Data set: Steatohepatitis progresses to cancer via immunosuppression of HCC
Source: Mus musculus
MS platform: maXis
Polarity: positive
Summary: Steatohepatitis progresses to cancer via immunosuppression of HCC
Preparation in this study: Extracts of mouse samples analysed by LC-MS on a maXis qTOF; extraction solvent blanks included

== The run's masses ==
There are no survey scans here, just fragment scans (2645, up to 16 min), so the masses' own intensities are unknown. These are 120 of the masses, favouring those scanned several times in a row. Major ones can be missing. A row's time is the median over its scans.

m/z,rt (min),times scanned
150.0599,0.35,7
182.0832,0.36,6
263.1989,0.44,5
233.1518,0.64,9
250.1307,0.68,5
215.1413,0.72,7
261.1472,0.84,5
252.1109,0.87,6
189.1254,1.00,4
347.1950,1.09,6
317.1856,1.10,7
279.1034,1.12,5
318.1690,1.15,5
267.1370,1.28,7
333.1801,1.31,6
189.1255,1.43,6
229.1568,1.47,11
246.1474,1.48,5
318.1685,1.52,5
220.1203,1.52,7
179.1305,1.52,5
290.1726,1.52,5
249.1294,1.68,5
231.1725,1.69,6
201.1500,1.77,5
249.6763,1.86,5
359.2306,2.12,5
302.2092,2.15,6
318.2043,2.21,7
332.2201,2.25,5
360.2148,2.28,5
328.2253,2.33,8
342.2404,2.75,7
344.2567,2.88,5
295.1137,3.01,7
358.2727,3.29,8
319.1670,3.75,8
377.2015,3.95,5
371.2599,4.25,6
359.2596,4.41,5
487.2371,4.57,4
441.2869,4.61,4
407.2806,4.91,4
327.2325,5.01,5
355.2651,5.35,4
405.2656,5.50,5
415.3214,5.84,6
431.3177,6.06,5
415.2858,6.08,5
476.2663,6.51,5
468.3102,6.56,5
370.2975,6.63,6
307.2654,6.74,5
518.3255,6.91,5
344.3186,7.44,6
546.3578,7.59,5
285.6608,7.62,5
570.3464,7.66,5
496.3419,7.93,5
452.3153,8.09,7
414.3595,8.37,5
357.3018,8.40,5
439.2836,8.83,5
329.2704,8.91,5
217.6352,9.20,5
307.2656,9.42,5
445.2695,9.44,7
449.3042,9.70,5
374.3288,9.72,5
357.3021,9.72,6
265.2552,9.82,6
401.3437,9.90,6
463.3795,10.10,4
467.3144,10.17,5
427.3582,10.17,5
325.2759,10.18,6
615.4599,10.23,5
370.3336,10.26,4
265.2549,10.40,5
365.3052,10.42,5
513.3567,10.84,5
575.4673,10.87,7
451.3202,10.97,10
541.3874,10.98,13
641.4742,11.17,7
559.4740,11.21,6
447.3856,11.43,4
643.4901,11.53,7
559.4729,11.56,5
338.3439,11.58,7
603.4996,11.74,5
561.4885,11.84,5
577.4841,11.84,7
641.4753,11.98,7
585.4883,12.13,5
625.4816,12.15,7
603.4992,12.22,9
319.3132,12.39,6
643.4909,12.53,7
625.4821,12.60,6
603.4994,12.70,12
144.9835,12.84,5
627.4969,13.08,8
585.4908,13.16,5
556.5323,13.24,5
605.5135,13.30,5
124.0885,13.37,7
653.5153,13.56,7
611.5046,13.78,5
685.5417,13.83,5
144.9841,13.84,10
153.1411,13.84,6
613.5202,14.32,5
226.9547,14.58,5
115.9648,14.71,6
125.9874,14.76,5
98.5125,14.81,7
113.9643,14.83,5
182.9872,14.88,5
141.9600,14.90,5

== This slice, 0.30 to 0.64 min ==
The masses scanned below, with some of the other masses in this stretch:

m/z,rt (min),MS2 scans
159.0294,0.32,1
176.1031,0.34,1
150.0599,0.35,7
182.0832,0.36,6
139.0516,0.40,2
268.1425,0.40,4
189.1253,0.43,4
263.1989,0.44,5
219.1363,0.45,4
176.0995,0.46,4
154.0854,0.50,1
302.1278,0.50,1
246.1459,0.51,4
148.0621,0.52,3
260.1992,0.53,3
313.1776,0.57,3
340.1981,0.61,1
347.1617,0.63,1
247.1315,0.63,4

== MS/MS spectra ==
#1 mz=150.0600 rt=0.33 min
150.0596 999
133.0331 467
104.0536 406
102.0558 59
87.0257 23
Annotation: Methionine, CSCCC(N)C(=O)O; C5H11NO2S, [M+H]+. No standard was run. Confidence 0.91.
Structure candidates for C5H11NO2S [M+H]+, most likely first: Methionine, CSCCC(N)C(=O)O: 91% | not listed: 9%

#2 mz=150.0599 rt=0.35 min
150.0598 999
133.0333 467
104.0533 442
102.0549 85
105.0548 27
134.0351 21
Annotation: Methionine, CSCCC(N)C(=O)O; C5H11NO2S, [M+H]+. No standard was run. Confidence 0.91. Class: Carboxylic acids and derivatives.
Structure candidates for C5H11NO2S [M+H]+, most likely first: Methionine, CSCCC(N)C(=O)O: 91% | not listed: 9%

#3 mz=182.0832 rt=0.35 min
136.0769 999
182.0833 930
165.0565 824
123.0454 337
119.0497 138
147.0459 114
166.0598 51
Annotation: Fragment formulas: 165.0565 C9H9O3+, 136.0769 C8H10NO+. Tyrosine, NC(Cc1ccc(O)cc1)C(=O)O; C9H11NO3, [M+H]+. No standard was run. Confidence 0.90. Class: Carboxylic acids and derivatives.
Structure candidates for C9H11NO3 [M+H]+, most likely first: Tyrosine, NC(Cc1ccc(O)cc1)C(=O)O: 90% | not listed: 10%

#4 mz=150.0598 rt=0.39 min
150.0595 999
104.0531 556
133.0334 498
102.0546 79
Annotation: Methionine, CSCCC(N)C(=O)O; C5H11NO2S, [M+H]+. No standard was run. Confidence 0.91. Class: Carboxylic acids and derivatives.
Structure candidates for C5H11NO2S [M+H]+, most likely first: Methionine, CSCCC(N)C(=O)O: 91% | not listed: 9%

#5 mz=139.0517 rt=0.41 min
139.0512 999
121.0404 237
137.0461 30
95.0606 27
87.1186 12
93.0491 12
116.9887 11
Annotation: Neutral formula C6H6N2O2 ([M+H]+); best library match Urocanic acid, SMILES O=C(O)C=Cc1c[nH]cn1.

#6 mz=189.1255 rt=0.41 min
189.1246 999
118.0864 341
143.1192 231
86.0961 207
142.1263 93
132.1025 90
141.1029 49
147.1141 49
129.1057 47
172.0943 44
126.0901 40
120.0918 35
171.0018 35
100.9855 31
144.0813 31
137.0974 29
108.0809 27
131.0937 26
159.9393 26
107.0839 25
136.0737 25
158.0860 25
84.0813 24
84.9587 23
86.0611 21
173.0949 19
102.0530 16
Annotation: Ion C8H17N2O3+, likely [M+H]+ of C8H16N2O3; structure open. Confidence 0.96. Class: Carboxylic acids and derivatives.

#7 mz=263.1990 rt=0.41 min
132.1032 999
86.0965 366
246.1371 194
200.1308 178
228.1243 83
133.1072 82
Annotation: The ion is C12H27N2O4+. Confidence 1.00. Class: Carboxylic acids and derivatives.

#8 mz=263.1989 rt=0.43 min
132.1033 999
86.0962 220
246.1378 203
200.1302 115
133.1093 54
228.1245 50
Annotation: Fragment formulas: 200.1302 C10H18NO3+, 132.1033 C6H14NO2+, 86.0962 C5H12N+. The ion is C12H27N2O4+. Confidence 1.00. Class: Carboxylic acids and derivatives.

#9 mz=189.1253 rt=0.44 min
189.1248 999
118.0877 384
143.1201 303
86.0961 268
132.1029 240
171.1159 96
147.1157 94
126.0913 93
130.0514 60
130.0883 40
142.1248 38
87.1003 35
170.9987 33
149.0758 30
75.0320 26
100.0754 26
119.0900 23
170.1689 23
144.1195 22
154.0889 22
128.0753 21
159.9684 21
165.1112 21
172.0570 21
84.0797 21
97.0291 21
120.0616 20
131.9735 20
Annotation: Assigned ions: 143.1201 C7H15N2O+, 118.0877 C5H12NO2+. Ion C8H17N2O3+, likely [M+H]+ of C8H16N2O3; structure open. Confidence 0.98. Class: Carboxylic acids and derivatives.
Structure candidates for C8H16N2O3 [M+H]+, most likely first: Gly-Ile, CCC(C)C(NC(=O)CN)C(=O)O: 22% | Gly-Leu, CC(C)CC(NC(=O)CN)C(=O)O: 6% | Ala-Val, CC(N)C(=O)NC(C(=O)O)C(C)C: 3% | not listed: 69%

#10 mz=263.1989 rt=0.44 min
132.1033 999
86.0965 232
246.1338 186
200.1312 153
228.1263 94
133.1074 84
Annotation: The ion is C12H27N2O4+. Confidence 1.00. Class: Carboxylic acids and derivatives.

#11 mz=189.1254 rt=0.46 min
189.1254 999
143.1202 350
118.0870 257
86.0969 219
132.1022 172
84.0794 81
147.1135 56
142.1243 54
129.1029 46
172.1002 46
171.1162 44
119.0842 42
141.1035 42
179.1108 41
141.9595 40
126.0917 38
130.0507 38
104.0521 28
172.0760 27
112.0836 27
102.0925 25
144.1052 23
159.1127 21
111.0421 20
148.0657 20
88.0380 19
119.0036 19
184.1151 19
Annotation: Assigned ions: 143.1202 C7H15N2O+, 118.0870 C5H12NO2+. Ion C8H17N2O3+, likely [M+H]+ of C8H16N2O3; structure open. Confidence 0.97. Class: Carboxylic acids and derivatives.
Structure candidates for C8H16N2O3 [M+H]+, most likely first: Gly-Ile, CCC(C)C(NC(=O)CN)C(=O)O: 24% | Gly-Leu, CC(C)CC(NC(=O)CN)C(=O)O: 4% | not listed: 72%

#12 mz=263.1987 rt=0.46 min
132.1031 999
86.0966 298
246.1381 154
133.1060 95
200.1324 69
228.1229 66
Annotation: The ion is C12H27N2O4+. Confidence 1.00.

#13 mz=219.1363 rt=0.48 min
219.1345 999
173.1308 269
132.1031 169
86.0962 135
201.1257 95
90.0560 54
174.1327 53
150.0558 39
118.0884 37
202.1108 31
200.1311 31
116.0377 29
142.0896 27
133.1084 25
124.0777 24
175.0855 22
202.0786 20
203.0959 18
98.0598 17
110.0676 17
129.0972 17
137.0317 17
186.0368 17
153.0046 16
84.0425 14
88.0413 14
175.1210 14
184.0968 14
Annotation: Peaks explained: 201.1257 C9H17N2O3+, 173.1308 C8H17N2O2+, 132.1031 C6H14NO2+, 86.0962 C5H12N+. Ion C9H19N2O4+, likely [M+H]+ of C9H18N2O4; structure open. Confidence 0.92. Class: Carboxylic acids and derivatives.
Structure candidates for C9H18N2O4 [M+H]+, most likely first: Serylleucine, CC(C)CC(NC(=O)C(N)CO)C(=O)O: 22% | CC(C)CC(NC(=O)C(O)CN)C(=O)O: 12% | not listed: 66%

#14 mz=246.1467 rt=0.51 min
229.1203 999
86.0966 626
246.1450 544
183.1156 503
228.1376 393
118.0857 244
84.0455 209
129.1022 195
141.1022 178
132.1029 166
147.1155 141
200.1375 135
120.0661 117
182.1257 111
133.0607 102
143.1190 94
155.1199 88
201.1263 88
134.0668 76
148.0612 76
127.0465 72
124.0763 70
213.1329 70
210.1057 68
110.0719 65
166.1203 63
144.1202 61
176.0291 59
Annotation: Assigned ions: 229.1203 C10H17N2O4+, 228.1376 C10H18N3O3+, 183.1156 C9H15N2O2+, 118.0857 C5H12NO2+, 86.0966 C5H12N+, 84.0455 C4H6NO+. Ion C10H20N3O4+, likely [M+H]+ of C10H19N3O4; structure open. Confidence 0.98. Class: Carboxylic acids and derivatives.
Structure candidates for C10H19N3O4 [M+H]+, most likely first: Glutaminyl-Valine, CC(C)C(NC(=O)C(N)CCC(N)=O)C(=O)O: 5% | Asparaginyl-Isoleucine, CCC(C)C(NC(=O)C(N)CC(N)=O)C(=O)O: 5% | not listed: 90%

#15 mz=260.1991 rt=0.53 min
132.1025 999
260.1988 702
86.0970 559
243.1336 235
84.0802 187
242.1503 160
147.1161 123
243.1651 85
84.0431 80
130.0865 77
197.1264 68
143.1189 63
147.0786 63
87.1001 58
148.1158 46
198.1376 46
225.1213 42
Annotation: Assigned ions: 147.0786 C5H11N2O3+, 143.1189 C7H15N2O+, 132.1025 C6H14NO2+, 130.0865 C6H12NO2+, 86.0970 C5H12N+, 84.0802 C5H10N+. Ion C12H26N3O3+, likely [M+H]+ of C12H25N3O3; structure open. Confidence 0.92.

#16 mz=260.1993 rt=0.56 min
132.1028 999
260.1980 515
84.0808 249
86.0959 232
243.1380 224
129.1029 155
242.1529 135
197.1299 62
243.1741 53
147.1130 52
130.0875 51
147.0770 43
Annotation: Ion C12H26N3O3+, likely [M+H]+ of C12H25N3O3; structure open. Confidence 0.93. Class: Carboxylic acids and derivatives.

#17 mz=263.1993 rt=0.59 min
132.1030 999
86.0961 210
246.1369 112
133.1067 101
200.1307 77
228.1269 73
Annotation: The ion is C12H27N2O4+. Confidence 1.00. Class: Carboxylic acids and derivatives.

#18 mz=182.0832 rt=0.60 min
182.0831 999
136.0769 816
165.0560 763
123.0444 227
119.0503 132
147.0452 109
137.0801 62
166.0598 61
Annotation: Tyrosine, NC(Cc1ccc(O)cc1)C(=O)O; C9H11NO3, [M+H]+. No standard was run. Confidence 0.90. Class: Carboxylic acids and derivatives.
Structure candidates for C9H11NO3 [M+H]+, most likely first: Tyrosine, NC(Cc1ccc(O)cc1)C(=O)O: 90% | not listed: 10%

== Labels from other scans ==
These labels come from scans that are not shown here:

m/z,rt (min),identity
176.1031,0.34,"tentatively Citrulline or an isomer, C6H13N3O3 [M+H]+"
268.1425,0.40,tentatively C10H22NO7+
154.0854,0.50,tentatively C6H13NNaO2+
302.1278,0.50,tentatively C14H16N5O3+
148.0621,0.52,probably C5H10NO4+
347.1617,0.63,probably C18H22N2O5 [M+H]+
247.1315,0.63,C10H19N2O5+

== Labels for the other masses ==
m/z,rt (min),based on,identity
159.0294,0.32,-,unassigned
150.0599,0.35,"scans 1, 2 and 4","Methionine, C5H11NO2S [M+H]+"
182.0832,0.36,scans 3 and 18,"Tyrosine, C9H11NO3 [M+H]+"
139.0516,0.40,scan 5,"putatively Urocanic acid, C6H6N2O2 [M+H]+"
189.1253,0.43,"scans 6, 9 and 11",probably C8H16N2O3 [M+H]+
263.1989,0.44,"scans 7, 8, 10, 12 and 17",C12H27N2O4+
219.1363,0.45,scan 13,probably C9H18N2O4 [M+H]+
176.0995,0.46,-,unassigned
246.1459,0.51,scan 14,probably C10H19N3O4 [M+H]+
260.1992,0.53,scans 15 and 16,probably C12H25N3O3 [M+H]+
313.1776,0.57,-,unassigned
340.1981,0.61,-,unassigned